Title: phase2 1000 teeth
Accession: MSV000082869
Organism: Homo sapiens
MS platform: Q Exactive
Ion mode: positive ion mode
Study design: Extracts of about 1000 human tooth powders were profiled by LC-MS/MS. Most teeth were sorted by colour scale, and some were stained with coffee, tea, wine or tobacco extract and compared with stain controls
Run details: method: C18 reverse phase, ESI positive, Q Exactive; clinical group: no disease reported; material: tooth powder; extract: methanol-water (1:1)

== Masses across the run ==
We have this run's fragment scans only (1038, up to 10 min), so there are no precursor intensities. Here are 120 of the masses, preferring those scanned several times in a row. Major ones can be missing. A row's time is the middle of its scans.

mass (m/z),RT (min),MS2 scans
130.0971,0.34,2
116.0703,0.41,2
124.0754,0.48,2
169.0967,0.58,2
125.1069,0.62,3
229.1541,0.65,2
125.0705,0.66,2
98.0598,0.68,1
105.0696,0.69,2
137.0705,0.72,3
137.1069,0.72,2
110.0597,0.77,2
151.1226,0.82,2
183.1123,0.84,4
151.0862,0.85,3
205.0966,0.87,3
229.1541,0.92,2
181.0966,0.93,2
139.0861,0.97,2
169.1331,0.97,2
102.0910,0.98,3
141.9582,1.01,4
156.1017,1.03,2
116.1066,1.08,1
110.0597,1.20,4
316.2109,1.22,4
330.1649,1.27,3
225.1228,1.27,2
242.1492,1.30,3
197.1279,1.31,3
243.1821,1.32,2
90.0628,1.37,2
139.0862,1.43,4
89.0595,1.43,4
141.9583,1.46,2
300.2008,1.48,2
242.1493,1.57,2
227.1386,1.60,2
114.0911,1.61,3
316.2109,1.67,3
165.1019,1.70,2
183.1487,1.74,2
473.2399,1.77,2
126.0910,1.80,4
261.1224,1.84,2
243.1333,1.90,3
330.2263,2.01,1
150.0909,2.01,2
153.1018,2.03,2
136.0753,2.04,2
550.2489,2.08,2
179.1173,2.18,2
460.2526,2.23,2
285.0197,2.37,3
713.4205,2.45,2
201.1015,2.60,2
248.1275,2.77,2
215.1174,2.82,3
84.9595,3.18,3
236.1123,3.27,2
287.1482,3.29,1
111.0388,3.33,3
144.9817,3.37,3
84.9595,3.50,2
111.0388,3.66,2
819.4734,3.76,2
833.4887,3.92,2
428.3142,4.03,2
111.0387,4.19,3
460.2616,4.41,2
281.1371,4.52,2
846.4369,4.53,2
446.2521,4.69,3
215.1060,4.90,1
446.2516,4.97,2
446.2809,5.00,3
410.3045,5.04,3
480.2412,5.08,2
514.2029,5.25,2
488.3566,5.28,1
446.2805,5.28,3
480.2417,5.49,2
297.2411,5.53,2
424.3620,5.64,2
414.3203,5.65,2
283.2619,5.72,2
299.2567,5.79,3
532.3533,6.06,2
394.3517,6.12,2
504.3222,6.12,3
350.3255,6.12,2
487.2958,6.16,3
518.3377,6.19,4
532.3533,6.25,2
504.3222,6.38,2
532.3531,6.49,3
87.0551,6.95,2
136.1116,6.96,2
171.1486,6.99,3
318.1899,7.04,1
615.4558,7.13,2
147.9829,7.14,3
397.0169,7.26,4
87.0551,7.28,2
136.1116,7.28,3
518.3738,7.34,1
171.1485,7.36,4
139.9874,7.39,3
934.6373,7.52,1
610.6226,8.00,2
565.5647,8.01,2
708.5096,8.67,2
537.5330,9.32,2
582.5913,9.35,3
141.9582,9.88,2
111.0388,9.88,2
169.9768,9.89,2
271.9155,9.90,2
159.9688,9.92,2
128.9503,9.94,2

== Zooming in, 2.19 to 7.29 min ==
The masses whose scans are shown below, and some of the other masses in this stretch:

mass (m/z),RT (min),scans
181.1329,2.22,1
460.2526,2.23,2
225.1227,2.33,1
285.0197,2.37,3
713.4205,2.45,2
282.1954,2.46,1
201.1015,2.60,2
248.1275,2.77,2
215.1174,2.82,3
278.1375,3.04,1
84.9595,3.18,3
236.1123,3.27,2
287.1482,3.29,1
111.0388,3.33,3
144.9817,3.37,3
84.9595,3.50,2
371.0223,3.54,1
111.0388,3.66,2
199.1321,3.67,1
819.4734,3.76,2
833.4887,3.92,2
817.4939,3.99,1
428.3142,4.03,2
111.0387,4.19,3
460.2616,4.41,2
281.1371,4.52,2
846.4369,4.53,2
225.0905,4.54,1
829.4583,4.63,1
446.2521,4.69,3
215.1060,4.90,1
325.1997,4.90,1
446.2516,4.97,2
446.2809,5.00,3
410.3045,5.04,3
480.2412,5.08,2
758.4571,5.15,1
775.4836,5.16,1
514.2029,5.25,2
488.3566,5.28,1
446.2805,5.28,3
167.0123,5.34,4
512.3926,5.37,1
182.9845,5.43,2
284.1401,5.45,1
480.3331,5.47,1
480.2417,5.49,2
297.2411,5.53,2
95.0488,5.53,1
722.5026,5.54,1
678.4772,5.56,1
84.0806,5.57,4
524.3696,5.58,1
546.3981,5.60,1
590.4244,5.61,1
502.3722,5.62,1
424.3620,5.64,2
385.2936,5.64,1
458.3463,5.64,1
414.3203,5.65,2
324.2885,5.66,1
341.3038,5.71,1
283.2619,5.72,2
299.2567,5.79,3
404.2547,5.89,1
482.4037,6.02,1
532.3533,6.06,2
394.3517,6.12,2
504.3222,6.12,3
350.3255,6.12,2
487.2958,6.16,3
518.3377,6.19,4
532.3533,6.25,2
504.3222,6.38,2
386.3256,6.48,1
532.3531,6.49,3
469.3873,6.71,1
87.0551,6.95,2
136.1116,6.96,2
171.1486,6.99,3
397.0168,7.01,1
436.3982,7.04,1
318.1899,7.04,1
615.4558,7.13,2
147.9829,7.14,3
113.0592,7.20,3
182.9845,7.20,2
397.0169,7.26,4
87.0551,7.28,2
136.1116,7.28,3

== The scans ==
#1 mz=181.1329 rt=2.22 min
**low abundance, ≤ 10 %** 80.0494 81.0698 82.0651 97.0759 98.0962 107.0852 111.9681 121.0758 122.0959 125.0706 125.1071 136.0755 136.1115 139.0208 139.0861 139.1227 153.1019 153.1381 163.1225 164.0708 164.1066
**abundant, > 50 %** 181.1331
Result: Ion C10H17N2O+, likely [M+H]+ of C10H16N2O; structure open. Confidence 0.80.
Fragment ions: 80.0494 C5H6N+ (C5H11NO lost); 81.0698 C6H9+ (C4H8N2O lost); 82.0651 C5H8N+ (C5H9NO lost); 97.0759 C5H9N2+ (C5H8O lost); 98.0962 C6H12N+ (C4H5NO lost); 107.0852 C8H11+ (C2H6N2O lost); 121.0758 C7H9N2+ (C3H8O lost); 122.0959 C8H12N+ (C2H5NO lost); 125.0706 C6H9N2O+ (C4H8 lost); 125.1071 C7H13N2+ (C3H4O lost); 136.0755 C8H10NO+ (C2H7N lost); 136.1115 C9H14N+ (CH3NO lost); 139.0861 C7H11N2O+ (C3H6 lost); 139.1227 C8H15N2+ (C2H2O lost); 153.1019 C8H13N2O+ (C2H4 lost); 153.1381 C9H17N2+ (CO lost); 163.1225 C10H15N2+ (H2O lost); 164.1066 C10H14NO+ (NH3 lost); 181.1331 precursor

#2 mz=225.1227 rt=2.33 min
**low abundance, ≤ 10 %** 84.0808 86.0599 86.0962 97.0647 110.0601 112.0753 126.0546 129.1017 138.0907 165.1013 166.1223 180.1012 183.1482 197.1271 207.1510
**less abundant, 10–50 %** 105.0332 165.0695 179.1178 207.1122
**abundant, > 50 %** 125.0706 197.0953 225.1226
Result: Ion C11H17N2O3+, likely [M+H]+ of C11H16N2O3; structure open. Confidence 0.78.
Fragment ions: 84.0808 C5H10N+ (C6H7NO3 lost); 86.0599 C4H8NO+ (C7H9NO2 lost); 86.0962 C5H12N+ (C6H5NO3 lost); 97.0647 C6H9O+ (C5H8N2O2 lost); 105.0332 C7H5O+ (C4H12N2O2 lost); 110.0601 C6H8NO+ (C5H9NO2 lost); 112.0753 C6H10NO+ (C5H7NO2 lost); 125.0706 C6H9N2O+ (C5H8O2 lost); 126.0546 C6H8NO2+ (C5H9NO lost); 129.1017 C6H13N2O+ (C5H4O2 lost); 138.0907 C8H12NO+ (C3H5NO2 lost); 165.1013 C9H13N2O+ (C2H4O2 lost); 166.1223 C10H16NO+ (CHNO2 lost); 179.1178 C10H15N2O+ (CH2O2 lost); 180.1012 C10H14NO2+ (CH3NO lost); 197.1271 C10H17N2O2+ (CO lost); 207.1122 C11H15N2O2+ (H2O lost); 225.1226 precursor

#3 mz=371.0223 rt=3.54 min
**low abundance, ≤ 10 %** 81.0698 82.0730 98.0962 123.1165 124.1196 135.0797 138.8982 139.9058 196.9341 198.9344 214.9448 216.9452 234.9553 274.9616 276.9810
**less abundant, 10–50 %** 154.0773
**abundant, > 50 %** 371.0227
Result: Reads as inorganic or metal-containing ion. Confidence 0.80.

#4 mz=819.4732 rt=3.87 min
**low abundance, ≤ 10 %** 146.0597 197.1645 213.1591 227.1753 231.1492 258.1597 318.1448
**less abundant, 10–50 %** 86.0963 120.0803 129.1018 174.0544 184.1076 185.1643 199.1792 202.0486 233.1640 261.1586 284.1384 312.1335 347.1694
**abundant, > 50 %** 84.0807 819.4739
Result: By mass alone: 129.1018 C6H13N2O+, 120.0803 C8H10N+, 86.0963 C5H12N+, 84.0807 C5H10N+. No confident formula. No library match.

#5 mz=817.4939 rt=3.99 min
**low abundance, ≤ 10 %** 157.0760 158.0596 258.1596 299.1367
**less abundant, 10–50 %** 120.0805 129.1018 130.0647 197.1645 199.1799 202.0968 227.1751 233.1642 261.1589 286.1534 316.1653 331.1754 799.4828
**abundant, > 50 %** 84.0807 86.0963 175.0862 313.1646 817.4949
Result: Losses from the precursor: H2O to 799.4828. By mass alone: 157.0760 C10H9N2+, 130.0647 C9H8N+, 129.1018 C6H13N2O+, 120.0805 C8H10N+, 86.0963 C5H12N+, 84.0807 C5H10N+. No confident formula. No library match.

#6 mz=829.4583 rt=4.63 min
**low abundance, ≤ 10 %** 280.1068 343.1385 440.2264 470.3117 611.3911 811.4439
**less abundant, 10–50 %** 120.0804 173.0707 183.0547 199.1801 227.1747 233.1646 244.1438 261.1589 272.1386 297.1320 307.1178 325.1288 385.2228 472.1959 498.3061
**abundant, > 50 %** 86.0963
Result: Tentative composition C44H61N8O8+. Confidence 0.60. Likely class: Carboxylic acids and derivatives.
Fragment ions: 86.0963 C5H12N+; 120.0804 C8H10N+; 173.0707 C10H9N2O+; 183.0547 C11H7N2O+; 199.1801 C11H23N2O+; 227.1747 C12H23N2O2+; 233.1646 C14H21N2O+; 244.1438 C14H18N3O+; 261.1589 C15H21N2O2+; 272.1386 C15H18N3O2+; 280.1068 C16H14N3O2+; 297.1320 C15H21O6+

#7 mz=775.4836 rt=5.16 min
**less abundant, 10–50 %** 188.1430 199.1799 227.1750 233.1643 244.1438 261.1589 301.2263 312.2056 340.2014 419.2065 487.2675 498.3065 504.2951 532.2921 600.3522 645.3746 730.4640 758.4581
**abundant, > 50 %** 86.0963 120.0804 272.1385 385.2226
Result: Tentative composition C42H63N8O6+. Confidence 0.61. Likely class: Carboxylic acids and derivatives.
Fragment ions: 86.0963 C5H12N+; 120.0804 C8H10N+; 188.1430 C13H18N+; 199.1799 C11H23N2O+; 227.1750 C12H23N2O2+; 233.1643 C14H21N2O+; 244.1438 C14H18N3O+; 261.1589 C15H21N2O2+; 272.1385 C15H18N3O2+; 301.2263 C19H29N2O+; 312.2056 C19H26N3O+; 340.2014 C20H26N3O2+; 385.2226 C21H29N4O3+; 419.2065 C24H27N4O3+; 498.3065 C27H40N5O4+; 504.2951 C29H38N5O3+; 600.3522 C35H46N5O4+ (C7H17N3O2 lost); 645.3746 C36H49N6O5+ (C6H14N2O lost); 730.4640 C41H60N7O5+ (CH3NO lost); 758.4581 C42H60N7O6+ (NH3 lost)

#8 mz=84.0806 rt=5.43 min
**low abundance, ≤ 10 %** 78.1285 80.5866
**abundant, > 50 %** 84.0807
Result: Tentative composition C5H10N+. May be an in-source fragment.

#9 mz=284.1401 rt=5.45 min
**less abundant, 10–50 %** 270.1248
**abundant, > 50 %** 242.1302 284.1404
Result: Tentative composition C15H23ClNO2+. This scan alone may not settle the call. Confidence 0.77.
Fragment ions: 242.1302 C13H21ClNO+ (C2H2O lost); 270.1248 C14H21ClNO2+ (CH2 lost); 284.1404 precursor

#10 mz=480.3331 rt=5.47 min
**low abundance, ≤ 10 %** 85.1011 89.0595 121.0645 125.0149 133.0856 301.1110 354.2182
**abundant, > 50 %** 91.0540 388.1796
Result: By mass alone: 91.0540 C7H7+, 89.0595 C4H9O2+. No confident formula. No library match.

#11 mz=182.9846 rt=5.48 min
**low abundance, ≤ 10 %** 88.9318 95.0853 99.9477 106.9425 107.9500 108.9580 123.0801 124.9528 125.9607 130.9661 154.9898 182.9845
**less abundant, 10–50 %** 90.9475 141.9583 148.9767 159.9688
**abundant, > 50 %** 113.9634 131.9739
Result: Reads as inorganic or metal-containing ion. Confidence 0.80.

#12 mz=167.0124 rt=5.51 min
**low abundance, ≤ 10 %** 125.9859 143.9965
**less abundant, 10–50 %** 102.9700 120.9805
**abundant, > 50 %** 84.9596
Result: Reads as inorganic or metal-containing ion. Confidence 0.80.

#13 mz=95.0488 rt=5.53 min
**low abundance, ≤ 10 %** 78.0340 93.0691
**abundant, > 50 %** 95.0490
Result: Ion formula C6H7O+; adduct and structure open. May be an in-source fragment.

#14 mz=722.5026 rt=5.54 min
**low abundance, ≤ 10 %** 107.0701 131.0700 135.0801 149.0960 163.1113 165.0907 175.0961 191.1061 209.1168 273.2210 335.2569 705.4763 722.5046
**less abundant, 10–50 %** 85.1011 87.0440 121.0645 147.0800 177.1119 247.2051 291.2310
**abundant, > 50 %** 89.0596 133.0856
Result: [M+NH4]+ of C37H68O12; a weak lead is CCCCCCCCCc1ccc(OCCOCCOCCOCCOCCOCCOCCOCCOCCOCCOCCO)cc1 or something close to it. Confidence 0.52. Likely class: Phenol ethers.
Possible structures for C37H68O12 [M+NH4]+ (probability): CCCCCCCCCc1ccc(OCCOCCOCCOCCOCCOCCOCCOCCOCCOCCOCCO)cc1 0.34; CCCCCCC(C)(C)c1ccc(OCCOCCOCCOCCOCCOCCOCCOCCOCCOCCOCCO)cc1 0.09; CCC(C)CCC(CC)c1ccc(OCCOCCOCCOCCOCCOCCOCCOCCOCCOCCOCCO)cc1 0.04; other 0.53
Fragment ions: 85.1011 C6H13+; 87.0440 C4H7O2+; 89.0596 C4H9O2+; 121.0645 C8H9O+; 131.0700 C6H11O3+; 133.0856 C6H13O3+; 135.0801 C9H11O+; 147.0800 C10H11O+; 149.0960 C10H13O+; 163.1113 C11H15O+; 165.0907 C10H13O2+; 175.0961 C8H15O4+; 177.1119 C8H17O4+; 191.1061 C12H15O2+; 247.2051 C17H27O+; 291.2310 C19H31O2+; 335.2569 C21H35O3+; 705.4763 C37H69O12+ (NH3 lost); 722.5046 precursor

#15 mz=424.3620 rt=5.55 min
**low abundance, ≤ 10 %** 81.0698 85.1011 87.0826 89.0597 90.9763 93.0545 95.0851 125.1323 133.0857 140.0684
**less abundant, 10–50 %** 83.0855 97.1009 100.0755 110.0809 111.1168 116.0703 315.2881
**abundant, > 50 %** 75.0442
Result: [M+NH4]+ of C22H46O6; a weak lead is Laureth-5, CCCCCCCCCCCCOCCOCCOCCOCCOCCO or something close to it. Confidence 0.65. Likely class: Organooxygen compounds. This scan alone may not settle the call.
Possible structures for C22H46O6 [M+NH4]+ (probability): Laureth-5, CCCCCCCCCCCCOCCOCCOCCOCCOCCO 0.40; CCCCCCCCCCC(C)OCCOCCOCCOCCOCCO 0.13; CCCCCCCCCC(CC)OCCOCCOCCOCCOCCO 0.07; CCCCCCCC(CCCC)OCCOCCOCCOCCOCCO 0.03; other 0.37
Fragment ions: 75.0442 C3H7O2+; 83.0855 C6H11+; 85.1011 C6H13+; 97.1009 C7H13+; 111.1168 C8H15+; 125.1323 C9H17+; 315.2881 C19H39O3+

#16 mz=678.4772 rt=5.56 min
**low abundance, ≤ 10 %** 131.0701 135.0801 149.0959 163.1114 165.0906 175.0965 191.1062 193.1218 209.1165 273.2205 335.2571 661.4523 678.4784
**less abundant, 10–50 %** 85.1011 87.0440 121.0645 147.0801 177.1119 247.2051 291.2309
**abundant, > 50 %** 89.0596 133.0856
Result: [M+NH4]+ of C35H64O11; a weak lead is CCCCCCCCCc1ccc(OCCOCCOCCOCCOCCOCCOCCOCCOCCOCCO)cc1 or something close to it. Confidence 0.52. Likely class: Phenol ethers.
Possible structures for C35H64O11 [M+NH4]+ (probability): CCCCCCCCCc1ccc(OCCOCCOCCOCCOCCOCCOCCOCCOCCOCCO)cc1 0.18; CCCCCCC(C)(C)c1ccc(OCCOCCOCCOCCOCCOCCOCCOCCOCCOCCO)cc1 0.14; CC(C)CC(C)CC(C)c1ccc(OCCOCCOCCOCCOCCOCCOCCOCCOCCOCCO)cc1 0.06; other 0.62
Fragment ions: 85.1011 C6H13+; 87.0440 C4H7O2+; 89.0596 C4H9O2+; 121.0645 C8H9O+; 131.0701 C6H11O3+; 133.0856 C6H13O3+; 135.0801 C9H11O+; 147.0801 C10H11O+; 149.0959 C10H13O+; 163.1114 C11H15O+; 165.0906 C10H13O2+; 175.0965 C8H15O4+; 177.1119 C8H17O4+; 191.1062 C12H15O2+; 209.1165 C12H17O3+; 247.2051 C17H27O+; 273.2205 C19H29O+; 291.2309 C19H31O2+; 335.2571 C21H35O3+; 661.4523 C35H65O11+ (NH3 lost); 678.4784 precursor

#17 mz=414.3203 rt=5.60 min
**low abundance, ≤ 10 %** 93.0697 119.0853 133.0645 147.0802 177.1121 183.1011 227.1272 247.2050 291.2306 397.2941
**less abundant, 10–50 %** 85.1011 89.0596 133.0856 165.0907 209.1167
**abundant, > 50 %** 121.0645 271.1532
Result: Ion C23H44NO5+, likely [M+NH4]+ of C23H40O5; structure open. Confidence 1.00.
Fragment ions: 85.1011 C6H13+; 93.0697 C7H9+; 121.0645 C8H9O+; 133.0645 C9H9O+; 147.0802 C10H11O+; 165.0907 C10H13O2+; 209.1167 C12H17O3+; 271.1532 C14H23O5+ (C9H21N lost); 397.2941 C23H41O5+ (NH3 lost)

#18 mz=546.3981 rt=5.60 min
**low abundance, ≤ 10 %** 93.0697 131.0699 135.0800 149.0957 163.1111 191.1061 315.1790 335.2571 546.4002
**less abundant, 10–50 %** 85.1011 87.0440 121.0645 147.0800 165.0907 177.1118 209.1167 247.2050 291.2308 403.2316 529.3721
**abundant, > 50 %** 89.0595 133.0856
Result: [M+NH4]+ of C29H52O8; a weak lead is CCCCCCCCCc1ccc(OCCOCCOCCOCCOCCOCCOCCO)cc1 or something close to it. Confidence 0.52. Likely class: Benzene and substituted derivatives.
Possible structures for C29H52O8 [M+NH4]+ (probability): CCCCCCCCCc1ccc(OCCOCCOCCOCCOCCOCCOCCO)cc1 0.22; CCCCCCC(C)(C)c1ccc(OCCOCCOCCOCCOCCOCCOCCO)cc1 0.18; other 0.60
Fragment ions: 85.1011 C6H13+; 87.0440 C4H7O2+; 93.0697 C7H9+; 121.0645 C8H9O+; 135.0800 C9H11O+; 147.0800 C10H11O+; 149.0957 C10H13O+; 165.0907 C10H13O2+; 209.1167 C12H17O3+; 247.2050 C17H27O+; 291.2308 C19H31O2+; 315.1790 C16H27O6+; 403.2316 C20H35O8+ (C9H21N lost); 529.3721 C29H53O8+ (NH3 lost); 546.4002 precursor

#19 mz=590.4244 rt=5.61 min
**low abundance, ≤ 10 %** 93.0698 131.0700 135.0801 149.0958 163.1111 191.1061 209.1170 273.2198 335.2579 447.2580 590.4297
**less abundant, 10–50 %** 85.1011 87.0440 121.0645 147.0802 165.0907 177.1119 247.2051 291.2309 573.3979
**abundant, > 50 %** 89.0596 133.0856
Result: [M+NH4]+ of C31H56O9; a weak lead is CCCCCCCCCc1ccc(OCCOCCOCCOCCOCCOCCOCCOCCO)cc1 or something close to it. Confidence 0.52. Likely class: Phenol ethers.
Possible structures for C31H56O9 [M+NH4]+ (probability): CCCCCCCCCc1ccc(OCCOCCOCCOCCOCCOCCOCCOCCO)cc1 0.30; CCCCCCC(C)(C)c1ccc(OCCOCCOCCOCCOCCOCCOCCOCCO)cc1 0.20; other 0.50
Fragment ions: 85.1011 C6H13+; 87.0440 C4H7O2+; 121.0645 C8H9O+; 131.0700 C6H11O3+; 135.0801 C9H11O+; 147.0802 C10H11O+; 149.0958 C10H13O+; 163.1111 C11H15O+; 165.0907 C10H13O2+; 191.1061 C12H15O2+; 209.1170 C12H17O3+; 247.2051 C17H27O+; 291.2309 C19H31O2+; 447.2580 C22H39O9+ (C9H21N lost); 573.3979 C31H57O9+ (NH3 lost); 590.4297 precursor

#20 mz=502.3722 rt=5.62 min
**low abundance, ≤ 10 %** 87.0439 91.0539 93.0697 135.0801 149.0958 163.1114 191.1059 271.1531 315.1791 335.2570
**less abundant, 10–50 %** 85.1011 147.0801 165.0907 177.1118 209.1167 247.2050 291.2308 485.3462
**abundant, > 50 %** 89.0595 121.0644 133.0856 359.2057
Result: Ion C27H52NO7+, likely [M+NH4]+ of C27H48O7; structure open. Confidence 1.00. Likely class: Benzene and substituted derivatives.
Possible structures for C27H48O7 [M+NH4]+ (probability): CCCCCCC(C)(C)c1ccc(OCCOCCOCCOCCOCCOCCO)cc1 0.21; CCCCCCCCCc1ccc(OCCOCCOCCOCCOCCOCCO)cc1 0.14; other 0.65
Fragment ions: 85.1011 C6H13+; 87.0439 C4H7O2+; 93.0697 C7H9+; 121.0644 C8H9O+; 147.0801 C10H11O+; 149.0958 C10H13O+; 165.0907 C10H13O2+; 209.1167 C12H17O3+; 247.2050 C17H27O+; 271.1531 C14H23O5+; 315.1791 C16H27O6+ (C11H25NO lost); 359.2057 C18H31O7+ (C9H21N lost); 485.3462 C27H49O7+ (NH3 lost)

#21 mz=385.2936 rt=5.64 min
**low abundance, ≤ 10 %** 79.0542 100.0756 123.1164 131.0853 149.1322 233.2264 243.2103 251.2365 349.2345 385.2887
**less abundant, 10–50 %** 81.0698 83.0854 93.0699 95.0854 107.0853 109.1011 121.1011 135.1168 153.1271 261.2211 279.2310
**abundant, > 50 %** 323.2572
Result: Ion C22H41O5+, likely [M+H]+ of C22H40O5; structure open. Confidence 0.76.
Possible structures for C22H40O5 [M+H]+ (probability): CCCCCCCC=CC(=O)CCCCCCCC(=O)OCCOCCO (in silico) 0.09; CCCCCC=CCC1OC1CCCCCCCC(=O)OCCOCCO (in silico) 0.04; other 0.87
Fragment ions: 79.0542 C6H7+; 81.0698 C6H9+; 83.0854 C6H11+; 93.0699 C7H9+; 95.0854 C7H11+; 107.0853 C8H11+; 109.1011 C8H13+; 121.1011 C9H13+; 123.1164 C9H15+; 131.0853 C10H11+; 135.1168 C10H15+; 149.1322 C11H17+; 153.1271 C10H17O+; 233.2264 C17H29+ (C5H12O5 lost); 251.2365 C17H31O+ (C5H10O4 lost); 279.2310 C18H31O2+ (C4H10O3 lost); 323.2572 C20H35O3+ (C2H6O2 lost)

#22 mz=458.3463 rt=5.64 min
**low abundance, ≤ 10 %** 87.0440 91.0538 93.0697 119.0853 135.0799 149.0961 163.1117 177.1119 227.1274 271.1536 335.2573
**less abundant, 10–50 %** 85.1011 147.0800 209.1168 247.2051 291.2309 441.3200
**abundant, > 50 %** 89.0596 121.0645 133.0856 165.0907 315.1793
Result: Ion C25H48NO6+, likely [M+NH4]+ of C25H44O6; structure open. Confidence 1.00. Likely class: Benzene and substituted derivatives.
Possible structures for C25H44O6 [M+NH4]+ (probability): CCCCCCC(C)(C)c1ccc(OCCOCCOCCOCCOCCO)cc1 0.28; CCCCCCCCCc1ccc(OCCOCCOCCOCCOCCO)cc1 0.14; other 0.58
Fragment ions: 85.1011 C6H13+; 93.0697 C7H9+; 119.0853 C9H11+; 121.0645 C8H9O+; 147.0800 C10H11O+; 165.0907 C10H13O2+; 209.1168 C12H17O3+; 227.1274 C12H19O4+; 247.2051 C17H27O+; 271.1536 C14H23O5+ (C11H25NO lost); 315.1793 C16H27O6+ (C9H21N lost); 441.3200 C25H45O6+ (NH3 lost)

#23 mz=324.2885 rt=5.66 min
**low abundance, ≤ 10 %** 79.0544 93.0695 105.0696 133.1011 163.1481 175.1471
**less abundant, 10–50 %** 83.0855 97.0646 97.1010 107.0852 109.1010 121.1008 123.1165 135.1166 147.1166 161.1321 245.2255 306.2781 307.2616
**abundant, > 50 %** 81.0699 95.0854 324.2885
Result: Ion C20H38NO2+, likely [M+H]+ of C20H37NO2; structure open. Confidence 0.96.
Fragment ions: 79.0544 C6H7+; 81.0699 C6H9+; 83.0855 C6H11+; 93.0695 C7H9+; 95.0854 C7H11+; 97.0646 C6H9O+; 97.1010 C7H13+; 105.0696 C8H9+; 107.0852 C8H11+; 109.1010 C8H13+; 121.1008 C9H13+; 123.1165 C9H15+; 133.1011 C10H13+; 135.1166 C10H15+ (C10H23NO2 lost); 147.1166 C11H15+; 161.1321 C12H17+; 163.1481 C12H19+ (C8H19NO2 lost); 175.1471 C13H19+; 245.2255 C18H29+; 306.2781 C20H36NO+ (H2O lost); 307.2616 C20H35O2+ (NH3 lost); 324.2885 precursor

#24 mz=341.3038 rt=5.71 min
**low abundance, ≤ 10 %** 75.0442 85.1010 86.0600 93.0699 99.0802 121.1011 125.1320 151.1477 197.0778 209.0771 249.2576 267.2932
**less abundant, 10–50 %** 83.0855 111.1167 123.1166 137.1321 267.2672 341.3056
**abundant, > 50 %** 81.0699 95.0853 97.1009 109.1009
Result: Ion formula C21H41O3+; adduct and structure open. Confidence 1.00.
Fragment ions: 75.0442 C3H7O2+; 81.0699 C6H9+; 83.0855 C6H11+; 85.1010 C6H13+; 95.0853 C7H11+; 97.1009 C7H13+; 99.0802 C6H11O+; 109.1009 C8H13+; 111.1167 C8H15+; 123.1166 C9H15+; 137.1321 C10H17+; 151.1477 C11H19+ (C10H22O3 lost); 249.2576 C18H33+ (C3H8O3 lost); 267.2672 C18H35O+ (C3H6O2 lost); 341.3056 precursor

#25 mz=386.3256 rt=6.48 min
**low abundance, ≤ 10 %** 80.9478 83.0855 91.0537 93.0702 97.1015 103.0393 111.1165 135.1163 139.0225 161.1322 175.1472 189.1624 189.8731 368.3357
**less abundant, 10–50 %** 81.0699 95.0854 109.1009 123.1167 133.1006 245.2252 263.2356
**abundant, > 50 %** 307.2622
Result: Ion C22H44NO4+, likely [M+NH4]+ of C22H40O4; structure open. Confidence 0.88. Likely class: Fatty Acyls.
Possible structures for C22H40O4 [M+NH4]+ (probability): 2-(2-hydroxyethoxy)ethyl (9Z,12Z)-octadeca-9,12-dienoate, CCCCCC=CCC=CCCCCCCCC(=O)OCCOCCO 0.49; other 0.51
Fragment ions: 81.0699 C6H9+; 83.0855 C6H11+; 91.0537 C7H7+; 93.0702 C7H9+; 95.0854 C7H11+; 97.1015 C7H13+; 103.0393 C4H7O3+; 109.1009 C8H13+; 111.1165 C8H15+; 123.1167 C9H15+; 133.1006 C10H13+; 135.1163 C10H15+; 161.1322 C12H17+; 175.1472 C13H19+; 189.1624 C14H21+; 307.2622 C20H35O2+

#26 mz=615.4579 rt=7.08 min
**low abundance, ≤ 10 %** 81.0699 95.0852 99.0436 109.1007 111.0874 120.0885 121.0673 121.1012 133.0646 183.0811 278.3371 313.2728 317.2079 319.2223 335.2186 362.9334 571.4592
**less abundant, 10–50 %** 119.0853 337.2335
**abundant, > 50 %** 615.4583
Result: Ion C36H64NaO6+, likely [M+Na]+ of C36H64O6; structure open. Confidence 0.72.
Fragment ions: 81.0699 C6H9+; 99.0436 C5H7O2+; 119.0853 C9H11+; 133.0646 C9H9O+; 317.2079 C18H30NaO3+; 319.2223 C18H32NaO3+; 335.2186 C18H32NaO4+; 337.2335 C18H34NaO4+; 615.4583 precursor

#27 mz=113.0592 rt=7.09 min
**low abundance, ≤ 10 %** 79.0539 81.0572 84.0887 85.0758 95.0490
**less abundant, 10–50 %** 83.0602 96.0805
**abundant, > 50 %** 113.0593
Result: Ion C6H9O2+, likely [M+H]+ of C6H8O2; structure open.

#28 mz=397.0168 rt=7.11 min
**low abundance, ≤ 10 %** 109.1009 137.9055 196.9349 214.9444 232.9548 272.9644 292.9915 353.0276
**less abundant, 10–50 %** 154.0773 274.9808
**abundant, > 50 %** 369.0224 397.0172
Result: Losses from the precursor: CO to 369.0224. Candidate ion formulas, none certain: C19H14BrN2O3+ 0.29. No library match.

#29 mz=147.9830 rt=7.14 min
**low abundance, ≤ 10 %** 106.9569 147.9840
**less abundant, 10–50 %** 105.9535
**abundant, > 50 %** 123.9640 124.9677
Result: Reads as inorganic or metal-containing ion. Confidence 0.80.

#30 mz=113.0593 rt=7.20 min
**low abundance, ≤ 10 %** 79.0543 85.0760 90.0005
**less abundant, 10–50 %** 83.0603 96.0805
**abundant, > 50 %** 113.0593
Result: Ion C6H9O2+, likely [M+H]+ of C6H8O2; structure open.

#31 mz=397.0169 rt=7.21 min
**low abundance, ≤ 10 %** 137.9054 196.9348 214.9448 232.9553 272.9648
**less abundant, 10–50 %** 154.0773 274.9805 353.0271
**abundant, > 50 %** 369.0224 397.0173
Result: Losses from the precursor: CO to 369.0224, CO2 to 353.0271. Candidate ion formulas, none certain: C19H14BrN2O3+ 0.32. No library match.

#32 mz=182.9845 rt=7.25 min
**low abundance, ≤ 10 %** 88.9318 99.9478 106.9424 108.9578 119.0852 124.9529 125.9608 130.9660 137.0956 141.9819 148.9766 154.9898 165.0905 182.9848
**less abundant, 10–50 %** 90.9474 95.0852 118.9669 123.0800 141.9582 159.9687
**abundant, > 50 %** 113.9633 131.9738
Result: Reads as inorganic or metal-containing ion. Confidence 0.80.

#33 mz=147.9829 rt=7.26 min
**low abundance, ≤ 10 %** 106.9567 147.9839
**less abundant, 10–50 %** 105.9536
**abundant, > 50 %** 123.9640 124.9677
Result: Reads as inorganic or metal-containing ion. Confidence 0.80.

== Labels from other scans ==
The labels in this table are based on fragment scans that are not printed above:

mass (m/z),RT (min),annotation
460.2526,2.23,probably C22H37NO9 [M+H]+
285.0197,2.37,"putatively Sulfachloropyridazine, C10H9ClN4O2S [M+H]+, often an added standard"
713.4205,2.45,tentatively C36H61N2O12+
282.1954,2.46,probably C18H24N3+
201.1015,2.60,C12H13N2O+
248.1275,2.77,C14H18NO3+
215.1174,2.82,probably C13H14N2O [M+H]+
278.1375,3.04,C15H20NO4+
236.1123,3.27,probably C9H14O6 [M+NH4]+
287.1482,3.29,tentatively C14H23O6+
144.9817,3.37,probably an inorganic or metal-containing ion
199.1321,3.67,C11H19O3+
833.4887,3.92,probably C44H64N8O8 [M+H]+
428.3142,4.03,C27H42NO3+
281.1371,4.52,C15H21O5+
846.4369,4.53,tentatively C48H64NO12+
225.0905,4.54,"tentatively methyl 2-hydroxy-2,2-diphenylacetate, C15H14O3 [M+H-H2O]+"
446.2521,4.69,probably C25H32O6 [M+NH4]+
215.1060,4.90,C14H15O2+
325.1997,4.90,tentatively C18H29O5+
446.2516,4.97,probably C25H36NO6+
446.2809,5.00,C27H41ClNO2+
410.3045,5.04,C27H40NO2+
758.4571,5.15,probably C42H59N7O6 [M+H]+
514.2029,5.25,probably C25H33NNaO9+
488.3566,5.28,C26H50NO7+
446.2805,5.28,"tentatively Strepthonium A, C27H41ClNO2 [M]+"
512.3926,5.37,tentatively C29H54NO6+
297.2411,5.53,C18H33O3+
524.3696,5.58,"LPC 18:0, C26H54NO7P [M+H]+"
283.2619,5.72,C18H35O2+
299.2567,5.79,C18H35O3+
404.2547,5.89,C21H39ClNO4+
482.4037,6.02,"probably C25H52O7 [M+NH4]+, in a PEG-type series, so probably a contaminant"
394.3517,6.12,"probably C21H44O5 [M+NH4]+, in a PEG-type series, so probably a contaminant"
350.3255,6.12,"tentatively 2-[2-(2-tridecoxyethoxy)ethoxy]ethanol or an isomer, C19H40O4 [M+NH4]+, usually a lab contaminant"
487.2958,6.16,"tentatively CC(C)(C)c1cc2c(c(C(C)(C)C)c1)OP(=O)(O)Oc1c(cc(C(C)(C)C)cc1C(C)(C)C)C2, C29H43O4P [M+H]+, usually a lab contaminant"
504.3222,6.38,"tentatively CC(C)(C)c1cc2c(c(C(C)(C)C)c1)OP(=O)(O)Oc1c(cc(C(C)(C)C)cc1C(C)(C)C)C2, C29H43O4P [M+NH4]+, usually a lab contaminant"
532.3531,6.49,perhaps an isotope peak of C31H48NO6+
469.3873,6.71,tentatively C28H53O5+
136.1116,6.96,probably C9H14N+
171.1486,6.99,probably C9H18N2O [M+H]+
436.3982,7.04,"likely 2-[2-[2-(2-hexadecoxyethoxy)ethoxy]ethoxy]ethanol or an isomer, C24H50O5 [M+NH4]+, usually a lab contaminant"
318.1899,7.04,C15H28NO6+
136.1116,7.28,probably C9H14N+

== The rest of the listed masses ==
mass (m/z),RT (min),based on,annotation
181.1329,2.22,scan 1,probably C10H16N2O [M+H]+
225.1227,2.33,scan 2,probably C11H16N2O3 [M+H]+
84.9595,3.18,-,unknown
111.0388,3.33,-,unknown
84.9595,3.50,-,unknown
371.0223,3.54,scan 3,probably an inorganic or metal-containing ion
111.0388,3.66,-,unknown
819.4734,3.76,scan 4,unknown
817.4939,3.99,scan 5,unknown
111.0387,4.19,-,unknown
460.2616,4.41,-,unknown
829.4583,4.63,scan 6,tentatively C44H61N8O8+
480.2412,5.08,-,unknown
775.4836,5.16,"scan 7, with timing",probably [M+NH4]+ of the molecule that gives 758.4571 (C42H59N7O6)
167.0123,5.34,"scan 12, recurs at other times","probably an inorganic or metal-containing ion (perhaps background, or a peak's tail)"
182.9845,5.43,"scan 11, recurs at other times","probably an inorganic or metal-containing ion (perhaps background, or a peak's tail)"
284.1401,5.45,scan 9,tentatively C15H23ClNO2+
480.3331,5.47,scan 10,unknown
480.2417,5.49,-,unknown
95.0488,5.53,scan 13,probably C6H7O+
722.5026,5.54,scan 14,"tentatively CCCCCCCCCc1ccc(OCCOCCOCCOCCOCCOCCOCCOCCOCCOCCOCCO)cc1 or an isomer, C37H68O12 [M+NH4]+, usually a lab contaminant"
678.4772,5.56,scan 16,"tentatively CCCCCCCCCc1ccc(OCCOCCOCCOCCOCCOCCOCCOCCOCCOCCO)cc1 or an isomer, C35H64O11 [M+NH4]+, usually a lab contaminant"
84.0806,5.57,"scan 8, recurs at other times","tentatively C5H10N+ (perhaps background, or a peak's tail)"
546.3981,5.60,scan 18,"tentatively CCCCCCCCCc1ccc(OCCOCCOCCOCCOCCOCCOCCO)cc1 or an isomer, C29H52O8 [M+NH4]+, usually a lab contaminant"
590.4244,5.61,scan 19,"tentatively CCCCCCCCCc1ccc(OCCOCCOCCOCCOCCOCCOCCOCCO)cc1 or an isomer, C31H56O9 [M+NH4]+, usually a lab contaminant"
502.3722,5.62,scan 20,"probably C27H48O7 [M+NH4]+, in a PEG-type series, so probably a contaminant"
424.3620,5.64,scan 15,"tentatively Laureth-5 or an isomer, C22H46O6 [M+NH4]+, usually a lab contaminant"
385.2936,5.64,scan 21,probably C22H40O5 [M+H]+
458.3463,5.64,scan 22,"probably C25H44O6 [M+NH4]+, in a PEG-type series, so probably a contaminant"
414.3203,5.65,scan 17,"probably C23H40O5 [M+NH4]+, in a PEG-type series, so probably a contaminant"
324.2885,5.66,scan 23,probably C20H37NO2 [M+H]+
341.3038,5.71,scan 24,C21H41O3+
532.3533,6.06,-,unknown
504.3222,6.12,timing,"probably [M+NH4]+ of the molecule that gives 487.2958 (C29H43O4P), usually a lab contaminant"
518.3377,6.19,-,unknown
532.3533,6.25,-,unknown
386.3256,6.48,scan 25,probably C22H40O4 [M+NH4]+
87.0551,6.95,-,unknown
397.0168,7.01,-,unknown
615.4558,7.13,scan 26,probably C36H64O6 [M+Na]+
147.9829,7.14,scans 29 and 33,probably an inorganic or metal-containing ion
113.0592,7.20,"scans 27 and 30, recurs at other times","probably C6H8O2 [M+H]+ (perhaps background, or a peak's tail)"
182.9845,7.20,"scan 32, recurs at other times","probably an inorganic or metal-containing ion (perhaps background, or a peak's tail)"
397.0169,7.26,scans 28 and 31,unknown
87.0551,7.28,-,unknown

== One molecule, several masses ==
- At 5.15 min, 2 masses probably come from one molecule, C42H59N7O6: 758.4571 [M+H]+ and 775.4836 [M+NH4]+.
- At 6.16 min, 2 masses probably come from one molecule, tentatively CC(C)(C)c1cc2c(c(C(C)(C)C)c1)OP(=O)(O)Oc1c(cc(C(C)(C)C)cc1C(C)(C)C)C2 (C29H43O4P), usually a lab contaminant: 487.2958 [M+H]+ and 504.3222 [M+NH4]+.